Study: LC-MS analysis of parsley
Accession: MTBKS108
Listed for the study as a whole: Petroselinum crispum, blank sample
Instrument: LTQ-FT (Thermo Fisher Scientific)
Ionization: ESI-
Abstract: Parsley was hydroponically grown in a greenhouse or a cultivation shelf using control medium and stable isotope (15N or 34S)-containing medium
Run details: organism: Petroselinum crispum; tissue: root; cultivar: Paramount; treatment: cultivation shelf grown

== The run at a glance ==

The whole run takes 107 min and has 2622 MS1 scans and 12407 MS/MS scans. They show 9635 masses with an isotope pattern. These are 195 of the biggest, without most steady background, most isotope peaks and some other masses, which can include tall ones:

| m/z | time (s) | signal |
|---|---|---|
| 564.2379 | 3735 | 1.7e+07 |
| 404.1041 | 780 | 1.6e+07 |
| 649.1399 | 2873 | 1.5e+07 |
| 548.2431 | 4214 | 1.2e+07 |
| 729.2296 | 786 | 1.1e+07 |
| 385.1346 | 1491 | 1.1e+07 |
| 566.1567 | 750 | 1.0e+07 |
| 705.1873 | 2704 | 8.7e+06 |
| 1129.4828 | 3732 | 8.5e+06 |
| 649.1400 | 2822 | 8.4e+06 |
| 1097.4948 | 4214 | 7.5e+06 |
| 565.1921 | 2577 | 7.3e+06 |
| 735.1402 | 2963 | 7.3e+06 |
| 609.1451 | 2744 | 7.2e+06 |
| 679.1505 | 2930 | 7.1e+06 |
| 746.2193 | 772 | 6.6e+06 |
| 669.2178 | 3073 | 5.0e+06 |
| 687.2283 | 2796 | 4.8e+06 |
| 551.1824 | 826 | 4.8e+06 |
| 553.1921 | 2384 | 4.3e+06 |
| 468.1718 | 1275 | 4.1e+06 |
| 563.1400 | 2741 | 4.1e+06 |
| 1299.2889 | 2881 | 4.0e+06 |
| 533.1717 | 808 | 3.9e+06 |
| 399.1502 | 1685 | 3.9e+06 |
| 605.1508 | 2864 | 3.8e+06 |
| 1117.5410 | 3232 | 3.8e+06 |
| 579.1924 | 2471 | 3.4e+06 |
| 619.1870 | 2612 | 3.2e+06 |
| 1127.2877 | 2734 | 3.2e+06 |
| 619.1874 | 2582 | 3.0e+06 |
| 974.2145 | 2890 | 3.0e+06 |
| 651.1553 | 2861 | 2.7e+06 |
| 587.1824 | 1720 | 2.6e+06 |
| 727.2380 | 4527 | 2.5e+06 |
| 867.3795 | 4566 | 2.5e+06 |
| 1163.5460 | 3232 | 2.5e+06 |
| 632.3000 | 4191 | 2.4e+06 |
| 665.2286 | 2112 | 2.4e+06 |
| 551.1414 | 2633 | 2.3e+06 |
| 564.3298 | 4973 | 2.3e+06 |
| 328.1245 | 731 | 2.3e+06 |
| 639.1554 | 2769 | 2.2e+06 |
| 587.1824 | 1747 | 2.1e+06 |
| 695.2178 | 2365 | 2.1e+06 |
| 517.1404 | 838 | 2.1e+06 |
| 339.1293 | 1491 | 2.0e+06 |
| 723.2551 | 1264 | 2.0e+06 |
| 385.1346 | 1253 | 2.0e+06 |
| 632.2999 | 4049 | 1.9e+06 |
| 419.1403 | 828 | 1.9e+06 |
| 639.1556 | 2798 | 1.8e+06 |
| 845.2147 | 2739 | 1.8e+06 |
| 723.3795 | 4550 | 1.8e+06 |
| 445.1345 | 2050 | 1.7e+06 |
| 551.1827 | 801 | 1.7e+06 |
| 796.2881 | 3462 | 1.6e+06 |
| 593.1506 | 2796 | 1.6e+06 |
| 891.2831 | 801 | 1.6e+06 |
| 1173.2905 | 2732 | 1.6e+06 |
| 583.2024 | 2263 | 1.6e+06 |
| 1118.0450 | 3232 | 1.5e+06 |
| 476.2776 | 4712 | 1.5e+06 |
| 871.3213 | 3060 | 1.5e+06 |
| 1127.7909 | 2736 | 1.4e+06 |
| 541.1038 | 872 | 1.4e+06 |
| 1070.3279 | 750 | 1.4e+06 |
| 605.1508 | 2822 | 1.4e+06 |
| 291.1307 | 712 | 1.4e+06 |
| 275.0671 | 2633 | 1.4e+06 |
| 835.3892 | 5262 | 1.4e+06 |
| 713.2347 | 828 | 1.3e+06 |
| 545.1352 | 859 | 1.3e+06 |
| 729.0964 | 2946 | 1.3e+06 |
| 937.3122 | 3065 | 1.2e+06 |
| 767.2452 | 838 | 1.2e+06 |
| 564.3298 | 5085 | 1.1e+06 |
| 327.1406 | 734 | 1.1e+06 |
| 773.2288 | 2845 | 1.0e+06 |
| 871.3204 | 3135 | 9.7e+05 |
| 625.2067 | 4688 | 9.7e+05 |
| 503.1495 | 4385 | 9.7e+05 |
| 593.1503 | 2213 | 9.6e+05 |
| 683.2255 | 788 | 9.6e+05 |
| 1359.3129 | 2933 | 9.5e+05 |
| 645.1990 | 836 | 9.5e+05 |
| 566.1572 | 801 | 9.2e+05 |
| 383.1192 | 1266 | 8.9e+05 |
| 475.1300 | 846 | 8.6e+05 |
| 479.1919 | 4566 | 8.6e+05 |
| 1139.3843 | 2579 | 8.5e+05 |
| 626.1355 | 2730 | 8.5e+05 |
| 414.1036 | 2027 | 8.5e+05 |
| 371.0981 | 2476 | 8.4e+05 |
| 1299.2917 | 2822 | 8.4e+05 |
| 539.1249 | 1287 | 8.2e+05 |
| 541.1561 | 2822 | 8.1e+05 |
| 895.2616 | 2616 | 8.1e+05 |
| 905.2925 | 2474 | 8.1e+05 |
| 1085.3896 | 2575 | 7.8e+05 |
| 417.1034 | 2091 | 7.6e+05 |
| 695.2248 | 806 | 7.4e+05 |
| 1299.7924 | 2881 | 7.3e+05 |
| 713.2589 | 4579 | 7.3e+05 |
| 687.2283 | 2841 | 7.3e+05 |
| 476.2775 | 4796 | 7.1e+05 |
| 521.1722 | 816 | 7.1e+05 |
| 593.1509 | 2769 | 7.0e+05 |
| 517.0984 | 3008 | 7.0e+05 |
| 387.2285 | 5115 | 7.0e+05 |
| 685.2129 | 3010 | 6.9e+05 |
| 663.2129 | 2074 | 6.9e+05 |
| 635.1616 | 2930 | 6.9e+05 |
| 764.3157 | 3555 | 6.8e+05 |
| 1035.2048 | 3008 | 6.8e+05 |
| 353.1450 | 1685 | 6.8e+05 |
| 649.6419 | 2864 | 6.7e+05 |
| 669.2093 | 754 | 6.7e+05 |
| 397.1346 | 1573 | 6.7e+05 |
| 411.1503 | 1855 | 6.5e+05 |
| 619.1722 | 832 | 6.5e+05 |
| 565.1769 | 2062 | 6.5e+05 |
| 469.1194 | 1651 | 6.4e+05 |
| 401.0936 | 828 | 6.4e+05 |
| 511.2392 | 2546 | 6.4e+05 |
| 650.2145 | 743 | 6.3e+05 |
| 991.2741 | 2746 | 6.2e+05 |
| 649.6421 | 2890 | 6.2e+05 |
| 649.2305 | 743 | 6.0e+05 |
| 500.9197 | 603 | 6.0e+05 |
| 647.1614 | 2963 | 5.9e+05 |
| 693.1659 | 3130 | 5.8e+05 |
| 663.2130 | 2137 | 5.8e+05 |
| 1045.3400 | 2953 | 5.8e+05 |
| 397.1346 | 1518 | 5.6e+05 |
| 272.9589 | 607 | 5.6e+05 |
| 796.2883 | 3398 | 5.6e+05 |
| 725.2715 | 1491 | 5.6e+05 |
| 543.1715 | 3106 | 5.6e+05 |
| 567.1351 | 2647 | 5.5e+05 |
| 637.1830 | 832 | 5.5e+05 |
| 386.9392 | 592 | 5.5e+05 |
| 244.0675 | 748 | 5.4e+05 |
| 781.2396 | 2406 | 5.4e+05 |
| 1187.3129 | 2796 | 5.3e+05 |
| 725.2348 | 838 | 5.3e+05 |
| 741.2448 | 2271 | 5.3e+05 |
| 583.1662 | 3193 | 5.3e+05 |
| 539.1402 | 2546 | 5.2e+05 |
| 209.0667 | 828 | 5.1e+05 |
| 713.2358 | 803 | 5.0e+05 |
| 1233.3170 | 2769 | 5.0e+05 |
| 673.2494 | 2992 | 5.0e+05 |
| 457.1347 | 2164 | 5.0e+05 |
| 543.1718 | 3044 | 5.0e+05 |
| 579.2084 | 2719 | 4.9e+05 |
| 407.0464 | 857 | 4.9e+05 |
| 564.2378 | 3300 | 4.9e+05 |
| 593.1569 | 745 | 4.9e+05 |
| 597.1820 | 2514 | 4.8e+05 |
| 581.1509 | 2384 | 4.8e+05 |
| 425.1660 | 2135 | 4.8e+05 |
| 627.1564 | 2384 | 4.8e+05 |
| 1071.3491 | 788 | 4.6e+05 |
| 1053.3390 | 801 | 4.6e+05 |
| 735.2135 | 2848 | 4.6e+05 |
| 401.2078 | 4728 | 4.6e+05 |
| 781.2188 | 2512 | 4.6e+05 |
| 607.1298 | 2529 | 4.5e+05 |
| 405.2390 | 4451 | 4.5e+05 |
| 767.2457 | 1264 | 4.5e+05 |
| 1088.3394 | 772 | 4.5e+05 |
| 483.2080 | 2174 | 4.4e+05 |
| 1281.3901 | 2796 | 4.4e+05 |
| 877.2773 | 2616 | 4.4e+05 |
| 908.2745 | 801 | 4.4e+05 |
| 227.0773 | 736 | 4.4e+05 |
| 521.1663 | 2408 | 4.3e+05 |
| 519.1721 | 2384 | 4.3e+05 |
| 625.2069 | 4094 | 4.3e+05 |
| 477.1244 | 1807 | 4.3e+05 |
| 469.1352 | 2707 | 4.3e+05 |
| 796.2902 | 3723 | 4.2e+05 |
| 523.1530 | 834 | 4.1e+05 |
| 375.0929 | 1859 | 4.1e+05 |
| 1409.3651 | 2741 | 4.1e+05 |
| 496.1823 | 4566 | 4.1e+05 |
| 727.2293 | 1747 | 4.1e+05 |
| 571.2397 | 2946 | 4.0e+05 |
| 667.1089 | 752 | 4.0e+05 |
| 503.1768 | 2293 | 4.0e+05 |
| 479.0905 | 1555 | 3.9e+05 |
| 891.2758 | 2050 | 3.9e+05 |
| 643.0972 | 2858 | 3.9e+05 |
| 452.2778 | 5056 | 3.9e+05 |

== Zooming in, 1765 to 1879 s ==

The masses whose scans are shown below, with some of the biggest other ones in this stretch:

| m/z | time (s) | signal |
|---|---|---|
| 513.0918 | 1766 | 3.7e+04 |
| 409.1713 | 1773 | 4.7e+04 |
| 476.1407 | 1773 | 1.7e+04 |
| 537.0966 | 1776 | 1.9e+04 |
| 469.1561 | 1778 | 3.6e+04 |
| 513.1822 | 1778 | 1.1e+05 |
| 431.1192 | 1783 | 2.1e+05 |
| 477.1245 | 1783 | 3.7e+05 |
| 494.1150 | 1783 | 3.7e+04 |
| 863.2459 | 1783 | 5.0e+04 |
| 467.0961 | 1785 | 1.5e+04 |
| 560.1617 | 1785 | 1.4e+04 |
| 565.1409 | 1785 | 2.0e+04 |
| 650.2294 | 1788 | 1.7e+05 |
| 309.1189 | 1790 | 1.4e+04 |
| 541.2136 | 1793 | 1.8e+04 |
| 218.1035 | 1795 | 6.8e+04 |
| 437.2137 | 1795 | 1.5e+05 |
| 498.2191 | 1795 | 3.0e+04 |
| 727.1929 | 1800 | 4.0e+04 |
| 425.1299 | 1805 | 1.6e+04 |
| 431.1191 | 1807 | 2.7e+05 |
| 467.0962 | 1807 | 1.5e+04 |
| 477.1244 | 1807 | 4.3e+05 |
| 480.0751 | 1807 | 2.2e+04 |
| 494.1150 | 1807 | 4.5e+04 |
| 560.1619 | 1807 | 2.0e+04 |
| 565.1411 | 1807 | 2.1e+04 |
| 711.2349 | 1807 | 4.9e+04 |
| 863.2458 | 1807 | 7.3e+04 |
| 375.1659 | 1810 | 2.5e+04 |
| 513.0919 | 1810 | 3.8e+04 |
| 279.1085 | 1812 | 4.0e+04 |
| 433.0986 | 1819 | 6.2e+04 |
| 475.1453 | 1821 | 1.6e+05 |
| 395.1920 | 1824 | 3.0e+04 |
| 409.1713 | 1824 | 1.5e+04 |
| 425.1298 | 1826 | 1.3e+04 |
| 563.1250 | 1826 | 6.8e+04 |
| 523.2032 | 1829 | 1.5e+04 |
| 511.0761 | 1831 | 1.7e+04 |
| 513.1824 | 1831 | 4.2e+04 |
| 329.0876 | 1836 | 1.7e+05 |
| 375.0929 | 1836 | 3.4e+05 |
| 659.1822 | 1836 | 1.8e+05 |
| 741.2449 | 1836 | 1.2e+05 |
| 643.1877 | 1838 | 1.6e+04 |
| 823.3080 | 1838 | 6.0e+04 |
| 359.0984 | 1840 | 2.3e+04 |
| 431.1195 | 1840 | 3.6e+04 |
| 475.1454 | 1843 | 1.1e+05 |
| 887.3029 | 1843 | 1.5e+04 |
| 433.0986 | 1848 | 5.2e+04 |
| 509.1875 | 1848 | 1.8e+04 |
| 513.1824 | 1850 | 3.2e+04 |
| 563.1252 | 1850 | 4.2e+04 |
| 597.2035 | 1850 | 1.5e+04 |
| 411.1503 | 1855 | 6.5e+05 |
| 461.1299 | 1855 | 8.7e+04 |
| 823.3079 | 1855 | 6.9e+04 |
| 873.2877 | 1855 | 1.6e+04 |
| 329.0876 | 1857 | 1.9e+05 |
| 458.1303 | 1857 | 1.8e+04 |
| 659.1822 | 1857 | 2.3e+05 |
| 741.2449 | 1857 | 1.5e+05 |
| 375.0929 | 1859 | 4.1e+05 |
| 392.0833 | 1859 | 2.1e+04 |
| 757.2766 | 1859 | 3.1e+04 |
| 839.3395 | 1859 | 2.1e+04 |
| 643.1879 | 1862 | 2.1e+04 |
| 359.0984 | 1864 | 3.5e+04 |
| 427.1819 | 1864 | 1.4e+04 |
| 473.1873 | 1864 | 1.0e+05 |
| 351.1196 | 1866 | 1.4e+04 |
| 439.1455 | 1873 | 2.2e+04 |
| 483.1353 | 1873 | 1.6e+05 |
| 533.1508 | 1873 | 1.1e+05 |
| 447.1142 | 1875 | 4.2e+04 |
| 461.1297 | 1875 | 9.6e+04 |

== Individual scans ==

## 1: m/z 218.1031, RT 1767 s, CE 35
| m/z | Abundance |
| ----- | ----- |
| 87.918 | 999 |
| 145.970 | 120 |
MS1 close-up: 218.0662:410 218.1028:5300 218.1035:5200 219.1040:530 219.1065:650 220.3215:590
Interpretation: Best ion formula, uncertain: C9H16NO5-. Much of the strong signal is not assigned to this ion. The spectrum may be mixed.

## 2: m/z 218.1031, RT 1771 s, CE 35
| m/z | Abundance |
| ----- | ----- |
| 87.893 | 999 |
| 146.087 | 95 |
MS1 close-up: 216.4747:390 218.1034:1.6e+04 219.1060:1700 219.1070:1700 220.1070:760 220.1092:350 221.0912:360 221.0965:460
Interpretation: Best ion formula, uncertain: C9H16NO5-. This scan alone may not settle the call. Much of the strong signal is not assigned to this ion.

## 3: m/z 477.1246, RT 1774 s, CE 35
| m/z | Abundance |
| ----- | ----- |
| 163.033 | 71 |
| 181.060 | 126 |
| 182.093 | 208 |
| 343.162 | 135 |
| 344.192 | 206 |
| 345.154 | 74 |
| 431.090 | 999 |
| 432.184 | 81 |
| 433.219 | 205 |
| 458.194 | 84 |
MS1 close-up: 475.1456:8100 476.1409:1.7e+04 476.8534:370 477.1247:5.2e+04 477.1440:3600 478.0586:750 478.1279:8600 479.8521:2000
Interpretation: Best ion formula, uncertain: C19H25O14-. This scan alone may not settle the call. Much of the strong signal is not assigned to this ion.

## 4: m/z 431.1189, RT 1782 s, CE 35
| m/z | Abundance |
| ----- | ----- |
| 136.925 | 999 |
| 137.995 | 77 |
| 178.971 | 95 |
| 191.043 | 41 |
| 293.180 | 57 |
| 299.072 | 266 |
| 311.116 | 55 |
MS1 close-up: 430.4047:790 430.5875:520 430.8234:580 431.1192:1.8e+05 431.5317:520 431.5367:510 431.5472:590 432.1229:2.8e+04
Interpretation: Appears at about the same time as scan 3, and together they fit one molecule, C18H24O12, as [M+HCOO]- there and [M-H]- here. So this ion is probably C18H23O12-.

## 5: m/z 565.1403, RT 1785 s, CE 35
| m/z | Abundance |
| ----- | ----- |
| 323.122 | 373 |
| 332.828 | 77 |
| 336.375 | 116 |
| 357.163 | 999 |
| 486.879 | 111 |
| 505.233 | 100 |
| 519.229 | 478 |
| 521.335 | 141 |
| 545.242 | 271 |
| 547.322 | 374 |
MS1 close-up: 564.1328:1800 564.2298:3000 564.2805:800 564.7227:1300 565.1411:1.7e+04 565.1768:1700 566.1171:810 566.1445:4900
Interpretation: Best ion formula, uncertain: C22H29O17-. This scan alone may not settle the call. Much of the strong signal is not assigned to this ion.

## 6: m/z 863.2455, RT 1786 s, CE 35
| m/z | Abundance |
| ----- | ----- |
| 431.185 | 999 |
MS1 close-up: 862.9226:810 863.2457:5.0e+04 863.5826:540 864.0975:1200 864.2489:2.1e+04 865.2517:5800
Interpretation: Best ion formula, uncertain: C36H47O24-.
Fragment ions:
431.185: C27H27O5-

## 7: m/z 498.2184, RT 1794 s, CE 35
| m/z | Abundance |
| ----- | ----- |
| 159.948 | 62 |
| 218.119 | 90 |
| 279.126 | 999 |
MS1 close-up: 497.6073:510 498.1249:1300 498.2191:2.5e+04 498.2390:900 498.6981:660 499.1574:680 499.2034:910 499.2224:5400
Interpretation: Formula candidates: C24H38NO6P2-, score 0.61. The first would be C24H39NO6P2 as [M-H]-. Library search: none.

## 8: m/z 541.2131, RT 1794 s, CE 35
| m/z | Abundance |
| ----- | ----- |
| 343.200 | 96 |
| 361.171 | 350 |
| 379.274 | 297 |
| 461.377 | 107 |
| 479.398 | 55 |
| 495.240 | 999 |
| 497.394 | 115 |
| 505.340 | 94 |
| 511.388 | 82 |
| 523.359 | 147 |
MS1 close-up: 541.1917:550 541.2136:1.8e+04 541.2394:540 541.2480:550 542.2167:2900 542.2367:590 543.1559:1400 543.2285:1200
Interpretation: Best ion formula, uncertain: C22H37O15-. This scan alone may not settle the call. Much of the strong signal is not assigned to this ion.

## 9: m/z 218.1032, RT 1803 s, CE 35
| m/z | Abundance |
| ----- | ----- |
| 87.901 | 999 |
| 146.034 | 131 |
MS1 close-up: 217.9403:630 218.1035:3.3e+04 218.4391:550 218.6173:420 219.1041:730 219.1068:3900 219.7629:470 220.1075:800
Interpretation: Best ion formula, uncertain: C9H16NO5-. Much of the strong signal is not assigned to this ion.

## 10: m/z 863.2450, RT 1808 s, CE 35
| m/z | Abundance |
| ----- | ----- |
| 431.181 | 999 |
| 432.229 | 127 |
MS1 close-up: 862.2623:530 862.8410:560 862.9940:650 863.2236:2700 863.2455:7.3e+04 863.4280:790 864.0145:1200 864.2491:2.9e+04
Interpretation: Best ion formula, uncertain: C36H47O24-.
Fragment ions:
431.181: C34H23-
432.229: C28H32O4-•

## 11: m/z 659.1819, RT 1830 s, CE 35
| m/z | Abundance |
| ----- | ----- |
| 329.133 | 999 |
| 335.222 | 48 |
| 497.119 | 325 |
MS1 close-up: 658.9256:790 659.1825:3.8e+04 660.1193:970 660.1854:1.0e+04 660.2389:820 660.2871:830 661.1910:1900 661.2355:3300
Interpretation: Best ion formula, uncertain: C28H35O18-. This scan alone may not settle the call.
Fragment ions:
329.133: C26H17-
335.222: C20H31O4-

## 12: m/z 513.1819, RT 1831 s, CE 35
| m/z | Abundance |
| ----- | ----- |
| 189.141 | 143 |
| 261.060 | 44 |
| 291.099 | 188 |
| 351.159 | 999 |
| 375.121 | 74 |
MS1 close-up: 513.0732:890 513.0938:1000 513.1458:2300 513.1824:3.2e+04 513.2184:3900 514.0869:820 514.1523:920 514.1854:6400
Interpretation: Ion formula C20H33O15-; adduct and structure open. This scan alone may not settle the call. Much of the strong signal is not assigned to this ion.

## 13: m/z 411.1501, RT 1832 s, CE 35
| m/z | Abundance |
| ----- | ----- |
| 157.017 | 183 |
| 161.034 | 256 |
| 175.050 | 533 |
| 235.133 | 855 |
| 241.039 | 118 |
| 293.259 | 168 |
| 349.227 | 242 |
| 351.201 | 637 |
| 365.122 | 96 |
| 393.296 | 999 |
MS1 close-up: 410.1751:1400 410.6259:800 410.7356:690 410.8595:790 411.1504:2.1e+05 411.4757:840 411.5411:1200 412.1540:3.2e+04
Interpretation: Best ion formula, uncertain: C16H27O12-. This scan alone may not settle the call. Much of the strong signal is not assigned to this ion.

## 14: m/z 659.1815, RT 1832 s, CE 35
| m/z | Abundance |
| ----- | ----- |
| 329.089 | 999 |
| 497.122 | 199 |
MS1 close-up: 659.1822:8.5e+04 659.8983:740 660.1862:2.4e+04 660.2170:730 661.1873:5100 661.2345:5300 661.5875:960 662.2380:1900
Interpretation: Best ion formula, uncertain: C28H35O18-.
Fragment ions:
329.089: C14H17O9-

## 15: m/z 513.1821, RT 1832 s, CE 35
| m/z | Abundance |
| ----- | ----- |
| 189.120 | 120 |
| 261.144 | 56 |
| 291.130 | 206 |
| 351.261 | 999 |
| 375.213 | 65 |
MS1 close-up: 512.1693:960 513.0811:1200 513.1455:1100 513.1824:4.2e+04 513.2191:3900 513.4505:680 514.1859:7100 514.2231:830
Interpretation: Ion formula C20H33O15-; adduct and structure open. This scan alone may not settle the call. Much of the strong signal is not assigned to this ion.

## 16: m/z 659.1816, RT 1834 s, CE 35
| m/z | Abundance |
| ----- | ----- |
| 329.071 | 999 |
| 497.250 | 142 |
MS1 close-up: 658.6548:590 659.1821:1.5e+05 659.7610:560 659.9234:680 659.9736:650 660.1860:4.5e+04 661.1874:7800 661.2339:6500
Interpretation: Best ion formula, uncertain: C28H35O18-. This scan alone may not settle the call.

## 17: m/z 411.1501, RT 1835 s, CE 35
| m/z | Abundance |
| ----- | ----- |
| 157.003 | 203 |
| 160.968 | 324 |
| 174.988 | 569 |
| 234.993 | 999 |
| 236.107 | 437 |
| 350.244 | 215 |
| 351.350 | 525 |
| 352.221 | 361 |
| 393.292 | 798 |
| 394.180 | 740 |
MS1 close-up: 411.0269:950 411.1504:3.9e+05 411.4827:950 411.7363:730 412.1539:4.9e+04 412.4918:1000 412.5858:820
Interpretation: Best ion formula, uncertain: C16H27O12-. This scan alone may not settle the call. Much of the strong signal is not assigned to this ion.

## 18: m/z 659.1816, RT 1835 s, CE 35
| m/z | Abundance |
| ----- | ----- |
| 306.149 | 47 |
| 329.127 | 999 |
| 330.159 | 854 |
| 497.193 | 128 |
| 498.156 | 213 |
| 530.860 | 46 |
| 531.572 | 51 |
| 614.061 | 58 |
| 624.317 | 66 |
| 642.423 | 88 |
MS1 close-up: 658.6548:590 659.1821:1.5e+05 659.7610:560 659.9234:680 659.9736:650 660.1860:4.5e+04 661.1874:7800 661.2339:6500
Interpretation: Best ion formula, uncertain: C28H35O18-. This scan alone may not settle the call.

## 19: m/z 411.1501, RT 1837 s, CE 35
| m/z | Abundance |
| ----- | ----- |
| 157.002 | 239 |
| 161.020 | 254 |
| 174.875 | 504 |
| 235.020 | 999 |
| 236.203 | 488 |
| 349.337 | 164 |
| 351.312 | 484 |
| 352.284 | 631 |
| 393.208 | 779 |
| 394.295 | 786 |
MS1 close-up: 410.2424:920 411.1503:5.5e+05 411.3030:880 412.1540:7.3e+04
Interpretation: Best ion formula, uncertain: C16H27O12-. This scan alone may not settle the call. Much of the strong signal is not assigned to this ion.

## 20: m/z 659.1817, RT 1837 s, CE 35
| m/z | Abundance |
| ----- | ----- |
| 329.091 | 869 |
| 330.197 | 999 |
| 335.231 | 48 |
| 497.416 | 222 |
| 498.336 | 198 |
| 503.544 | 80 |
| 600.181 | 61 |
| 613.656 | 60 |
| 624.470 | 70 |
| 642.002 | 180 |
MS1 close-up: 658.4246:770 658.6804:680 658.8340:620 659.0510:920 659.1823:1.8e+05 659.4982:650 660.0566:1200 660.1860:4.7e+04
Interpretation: Best ion formula, uncertain: C28H35O18-. This scan alone may not settle the call.

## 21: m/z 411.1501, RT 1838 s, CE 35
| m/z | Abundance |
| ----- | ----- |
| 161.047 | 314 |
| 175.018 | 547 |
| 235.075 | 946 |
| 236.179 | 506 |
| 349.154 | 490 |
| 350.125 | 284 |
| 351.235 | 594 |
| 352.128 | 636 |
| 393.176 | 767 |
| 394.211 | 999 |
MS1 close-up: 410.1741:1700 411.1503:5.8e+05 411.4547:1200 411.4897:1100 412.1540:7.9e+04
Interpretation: Best ion formula, uncertain: C16H27O12-. This scan alone may not settle the call. Much of the strong signal is not assigned to this ion.

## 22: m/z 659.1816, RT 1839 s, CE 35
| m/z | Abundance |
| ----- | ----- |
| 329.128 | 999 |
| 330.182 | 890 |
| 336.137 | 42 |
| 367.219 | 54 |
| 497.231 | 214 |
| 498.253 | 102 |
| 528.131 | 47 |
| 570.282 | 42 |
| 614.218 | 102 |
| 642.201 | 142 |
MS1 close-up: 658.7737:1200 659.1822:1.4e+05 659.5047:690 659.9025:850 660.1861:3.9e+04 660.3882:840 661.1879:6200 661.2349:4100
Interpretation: Best ion formula, uncertain: C28H35O18-. This scan alone may not settle the call. Much of the strong signal is not assigned to this ion.

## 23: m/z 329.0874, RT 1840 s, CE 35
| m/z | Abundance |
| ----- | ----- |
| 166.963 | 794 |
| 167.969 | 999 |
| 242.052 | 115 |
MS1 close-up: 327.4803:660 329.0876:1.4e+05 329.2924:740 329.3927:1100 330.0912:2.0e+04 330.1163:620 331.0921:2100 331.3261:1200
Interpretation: Best ion formula, uncertain: C14H17O9-. This ion alone may not settle the call.

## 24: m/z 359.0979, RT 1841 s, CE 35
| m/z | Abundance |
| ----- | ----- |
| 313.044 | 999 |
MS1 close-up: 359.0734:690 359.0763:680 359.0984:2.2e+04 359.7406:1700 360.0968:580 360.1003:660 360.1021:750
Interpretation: Formula candidates: C9H20N4O9P-, score 0.15. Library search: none.

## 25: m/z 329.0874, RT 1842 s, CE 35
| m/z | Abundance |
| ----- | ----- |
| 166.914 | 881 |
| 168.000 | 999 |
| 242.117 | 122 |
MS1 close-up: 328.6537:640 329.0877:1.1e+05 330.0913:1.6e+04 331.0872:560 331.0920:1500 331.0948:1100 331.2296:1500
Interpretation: Best ion formula, uncertain: C14H17O9-. This ion alone may not settle the call. Much of the strong signal is not assigned to this ion.

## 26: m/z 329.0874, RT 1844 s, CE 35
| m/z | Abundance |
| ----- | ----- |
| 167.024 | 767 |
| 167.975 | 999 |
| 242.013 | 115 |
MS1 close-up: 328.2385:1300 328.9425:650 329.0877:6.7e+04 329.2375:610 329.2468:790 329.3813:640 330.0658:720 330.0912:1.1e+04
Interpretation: Best ion formula, uncertain: C14H17O9-. This ion alone may not settle the call. Much of the strong signal is not assigned to this ion.

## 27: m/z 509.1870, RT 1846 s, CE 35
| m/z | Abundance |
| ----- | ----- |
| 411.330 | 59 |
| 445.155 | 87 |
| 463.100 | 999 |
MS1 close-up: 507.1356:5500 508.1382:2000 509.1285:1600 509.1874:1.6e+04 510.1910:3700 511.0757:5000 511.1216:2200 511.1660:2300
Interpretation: Best ion formula, uncertain: C21H33O14-. This scan alone may not settle the call. Much of the strong signal is not assigned to this ion.

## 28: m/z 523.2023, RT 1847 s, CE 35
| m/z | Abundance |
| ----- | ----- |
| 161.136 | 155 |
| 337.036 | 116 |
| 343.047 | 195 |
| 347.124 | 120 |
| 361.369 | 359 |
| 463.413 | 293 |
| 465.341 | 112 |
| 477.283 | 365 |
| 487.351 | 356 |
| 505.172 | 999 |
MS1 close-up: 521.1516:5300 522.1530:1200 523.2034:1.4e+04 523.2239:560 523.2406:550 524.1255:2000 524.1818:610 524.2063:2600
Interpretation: Best ion formula, uncertain: C22H35O14-. This ion alone may not settle the call. Much of the strong signal is not assigned to this ion.

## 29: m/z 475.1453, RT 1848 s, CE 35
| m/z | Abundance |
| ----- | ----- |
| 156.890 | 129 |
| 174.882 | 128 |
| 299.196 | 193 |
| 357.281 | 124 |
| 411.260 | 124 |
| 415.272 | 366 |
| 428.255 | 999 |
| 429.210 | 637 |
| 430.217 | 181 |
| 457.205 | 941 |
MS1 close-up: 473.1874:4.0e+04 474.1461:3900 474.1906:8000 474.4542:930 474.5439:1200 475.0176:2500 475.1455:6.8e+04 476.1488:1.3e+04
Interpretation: Best ion formula, uncertain: C20H27O13-. This scan alone may not settle the call. Much of the strong signal is not assigned to this ion.

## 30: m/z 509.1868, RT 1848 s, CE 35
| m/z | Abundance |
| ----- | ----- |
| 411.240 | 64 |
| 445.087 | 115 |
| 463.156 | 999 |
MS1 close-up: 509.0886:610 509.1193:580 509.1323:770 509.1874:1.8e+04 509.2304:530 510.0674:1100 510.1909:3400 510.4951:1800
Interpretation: Best ion formula, uncertain: C21H33O14-. This scan alone may not settle the call. Much of the strong signal is not assigned to this ion.

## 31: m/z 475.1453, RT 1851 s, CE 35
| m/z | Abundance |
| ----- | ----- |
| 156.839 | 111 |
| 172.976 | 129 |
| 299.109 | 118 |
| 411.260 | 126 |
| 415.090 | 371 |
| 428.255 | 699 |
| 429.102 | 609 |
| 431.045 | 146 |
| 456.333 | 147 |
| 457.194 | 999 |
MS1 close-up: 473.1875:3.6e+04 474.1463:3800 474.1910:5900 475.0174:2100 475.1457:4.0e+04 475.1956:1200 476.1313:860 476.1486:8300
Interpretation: Best ion formula, uncertain: C20H27O13-. This scan alone may not settle the call. Much of the strong signal is not assigned to this ion.

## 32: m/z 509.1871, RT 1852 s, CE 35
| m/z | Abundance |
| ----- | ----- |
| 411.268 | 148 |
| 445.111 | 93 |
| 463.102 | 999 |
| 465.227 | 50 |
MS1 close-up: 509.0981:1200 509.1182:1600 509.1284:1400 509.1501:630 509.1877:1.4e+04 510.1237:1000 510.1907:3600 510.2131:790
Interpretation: Best ion formula, uncertain: C21H33O14-. This scan alone may not settle the call. Much of the strong signal is not assigned to this ion.

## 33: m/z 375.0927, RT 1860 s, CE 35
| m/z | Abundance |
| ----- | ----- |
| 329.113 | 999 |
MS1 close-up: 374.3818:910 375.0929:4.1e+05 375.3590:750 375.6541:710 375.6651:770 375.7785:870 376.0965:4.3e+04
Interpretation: Best ion formula, uncertain: C15H19O11-. This scan alone may not settle the call. Much of the strong signal is not assigned to this ion.

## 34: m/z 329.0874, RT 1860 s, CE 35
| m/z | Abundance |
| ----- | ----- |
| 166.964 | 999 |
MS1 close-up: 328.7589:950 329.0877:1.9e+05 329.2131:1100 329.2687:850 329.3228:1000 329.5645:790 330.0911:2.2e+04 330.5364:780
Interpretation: Appears at about the same time as scan 33, and together they fit one molecule, C14H18O9, as [M+HCOO]- there and [M-H]- here. So this ion is probably C14H17O9-.

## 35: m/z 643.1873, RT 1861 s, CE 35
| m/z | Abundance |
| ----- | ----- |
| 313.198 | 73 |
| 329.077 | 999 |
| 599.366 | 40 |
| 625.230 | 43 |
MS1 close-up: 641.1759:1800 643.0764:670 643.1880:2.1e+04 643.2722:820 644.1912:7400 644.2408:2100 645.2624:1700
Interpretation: Formula candidates: C32H37O10P2-, score 0.31. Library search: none.

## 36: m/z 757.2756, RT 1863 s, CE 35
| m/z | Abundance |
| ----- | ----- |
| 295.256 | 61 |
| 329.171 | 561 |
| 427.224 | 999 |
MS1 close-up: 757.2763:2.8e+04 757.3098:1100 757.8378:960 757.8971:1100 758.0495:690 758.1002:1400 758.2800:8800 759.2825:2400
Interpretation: Formula candidates: C25H50N4O20P-, score 0.36. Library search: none.

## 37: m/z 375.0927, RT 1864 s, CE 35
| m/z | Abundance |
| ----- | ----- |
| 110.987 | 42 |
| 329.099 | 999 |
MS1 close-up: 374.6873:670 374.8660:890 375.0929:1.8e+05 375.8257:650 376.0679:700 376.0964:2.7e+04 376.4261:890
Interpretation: Best ion formula, uncertain: C20H15N4O2S-.

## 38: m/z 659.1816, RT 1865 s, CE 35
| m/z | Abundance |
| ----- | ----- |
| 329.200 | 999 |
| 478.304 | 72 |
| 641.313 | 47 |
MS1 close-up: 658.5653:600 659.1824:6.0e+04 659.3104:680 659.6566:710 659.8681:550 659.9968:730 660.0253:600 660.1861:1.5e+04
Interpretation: Formula candidates: C22H36N4O17P-, score 0.22. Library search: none.

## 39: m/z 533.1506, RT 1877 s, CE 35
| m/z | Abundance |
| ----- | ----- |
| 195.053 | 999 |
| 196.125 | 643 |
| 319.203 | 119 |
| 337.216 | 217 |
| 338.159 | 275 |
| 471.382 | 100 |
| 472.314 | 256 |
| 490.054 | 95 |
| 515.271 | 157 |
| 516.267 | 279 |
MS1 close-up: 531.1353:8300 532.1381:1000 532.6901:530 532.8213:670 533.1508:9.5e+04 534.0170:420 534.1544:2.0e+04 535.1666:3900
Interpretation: Best ion formula, uncertain: C22H29O15-.

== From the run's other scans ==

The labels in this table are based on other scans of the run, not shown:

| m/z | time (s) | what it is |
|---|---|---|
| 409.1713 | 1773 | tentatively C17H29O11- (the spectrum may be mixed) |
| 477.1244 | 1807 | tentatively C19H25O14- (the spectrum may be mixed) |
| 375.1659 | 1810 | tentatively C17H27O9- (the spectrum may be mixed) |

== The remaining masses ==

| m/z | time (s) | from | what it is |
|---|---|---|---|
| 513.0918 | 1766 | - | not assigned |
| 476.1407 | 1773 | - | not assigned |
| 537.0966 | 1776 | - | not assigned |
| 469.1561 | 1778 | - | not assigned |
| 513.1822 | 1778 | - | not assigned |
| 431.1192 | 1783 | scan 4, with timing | probably [M-H]- of the molecule that gives 477.1245 (tentatively C18H24O12) |
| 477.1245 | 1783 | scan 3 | tentatively C19H25O14- (the spectrum may be mixed), which with 431.1192, 467.0961 and 494.1150 fits [M+HCOO]- of C18H24O12 |
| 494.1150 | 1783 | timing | probably [M+NO3]- of the molecule that gives 477.1245 (tentatively C18H24O12) |
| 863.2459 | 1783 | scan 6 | tentatively C36H47O24- |
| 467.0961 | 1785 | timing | probably [M+Cl]- of the molecule that gives 477.1245 (tentatively C18H24O12) |
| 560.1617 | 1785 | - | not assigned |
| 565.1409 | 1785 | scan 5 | tentatively C22H29O17- (the spectrum may be mixed) |
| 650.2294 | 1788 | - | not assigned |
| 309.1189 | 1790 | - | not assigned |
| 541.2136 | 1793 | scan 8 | tentatively C22H37O15- (the spectrum may be mixed) |
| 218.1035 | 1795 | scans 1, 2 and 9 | tentatively C9H16NO5- (the spectrum may be mixed) |
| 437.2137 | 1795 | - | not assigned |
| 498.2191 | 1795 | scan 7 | not assigned |
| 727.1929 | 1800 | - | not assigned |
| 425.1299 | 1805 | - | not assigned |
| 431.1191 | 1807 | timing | probably [M-H]- of the molecule that gives 477.1244 (tentatively C18H24O12) |
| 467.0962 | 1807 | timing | probably [M+Cl]- of the molecule that gives 477.1244 (tentatively C18H24O12) |
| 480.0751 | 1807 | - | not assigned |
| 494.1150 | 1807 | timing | probably [M+NO3]- of the molecule that gives 477.1244 (tentatively C18H24O12) |
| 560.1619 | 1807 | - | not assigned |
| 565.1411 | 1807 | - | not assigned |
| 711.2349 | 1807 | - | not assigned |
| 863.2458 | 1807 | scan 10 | tentatively C36H47O24- |
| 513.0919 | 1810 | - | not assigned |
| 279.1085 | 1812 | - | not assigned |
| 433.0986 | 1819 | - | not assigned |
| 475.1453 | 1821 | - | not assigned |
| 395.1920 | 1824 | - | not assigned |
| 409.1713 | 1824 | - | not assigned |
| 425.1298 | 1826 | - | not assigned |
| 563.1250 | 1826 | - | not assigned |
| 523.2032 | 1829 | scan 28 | tentatively C22H35O14- (the spectrum may be mixed) |
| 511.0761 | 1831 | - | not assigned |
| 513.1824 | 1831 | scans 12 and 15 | probably C20H33O15- (the spectrum may be mixed) |
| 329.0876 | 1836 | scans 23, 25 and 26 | tentatively C14H17O9- |
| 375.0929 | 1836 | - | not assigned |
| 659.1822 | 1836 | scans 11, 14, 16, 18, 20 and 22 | tentatively C28H35O18- |
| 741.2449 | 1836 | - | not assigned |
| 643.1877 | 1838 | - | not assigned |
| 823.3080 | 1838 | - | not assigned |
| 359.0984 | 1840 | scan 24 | not assigned |
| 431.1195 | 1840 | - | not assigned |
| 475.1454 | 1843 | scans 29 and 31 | tentatively C20H27O13- (the spectrum may be mixed) |
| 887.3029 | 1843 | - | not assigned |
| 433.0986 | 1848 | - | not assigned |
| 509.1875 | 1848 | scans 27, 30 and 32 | tentatively C21H33O14- (the spectrum may be mixed) |
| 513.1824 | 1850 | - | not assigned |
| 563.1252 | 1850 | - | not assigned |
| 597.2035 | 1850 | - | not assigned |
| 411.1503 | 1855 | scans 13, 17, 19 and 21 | tentatively C16H27O12- (the spectrum may be mixed) |
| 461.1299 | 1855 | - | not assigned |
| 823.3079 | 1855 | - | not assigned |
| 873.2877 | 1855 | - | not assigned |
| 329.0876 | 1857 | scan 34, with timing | probably [M-H]- of the molecule that gives 375.0929 (tentatively C14H18O9) |
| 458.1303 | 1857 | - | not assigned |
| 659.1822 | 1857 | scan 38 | not assigned |
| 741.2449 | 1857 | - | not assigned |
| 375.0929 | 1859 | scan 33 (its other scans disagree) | tentatively C15H19O11- (the spectrum may be mixed), which with 329.0876 and 392.0833 fits [M+HCOO]- of C14H18O9 |
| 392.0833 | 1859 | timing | probably [M+NO3]- of the molecule that gives 375.0929 (tentatively C14H18O9) |
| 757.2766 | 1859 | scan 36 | not assigned |
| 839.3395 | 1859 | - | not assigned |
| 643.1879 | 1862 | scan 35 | not assigned |
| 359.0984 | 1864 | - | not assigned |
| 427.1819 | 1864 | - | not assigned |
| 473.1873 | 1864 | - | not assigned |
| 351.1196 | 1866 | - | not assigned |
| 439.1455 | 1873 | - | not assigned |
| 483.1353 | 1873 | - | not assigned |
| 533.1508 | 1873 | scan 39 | tentatively C22H29O15- |
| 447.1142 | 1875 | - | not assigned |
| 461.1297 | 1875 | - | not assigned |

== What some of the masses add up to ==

- At 1783 s, 4 masses probably come from one molecule, C18H24O12: 477.1245 [M+HCOO]-, 431.1192 [M-H]-, 467.0961 [M+Cl]- and 494.1150 [M+NO3]-.
- At 1807 s, 4 masses probably come from one molecule, C18H24O12: 477.1244 [M+HCOO]-, 431.1191 [M-H]-, 467.0962 [M+Cl]- and 494.1150 [M+NO3]-.
- At 1859 s, 3 masses probably come from one molecule, C14H18O9: 375.0929 [M+HCOO]-, 329.0876 [M-H]- and 392.0833 [M+NO3]-.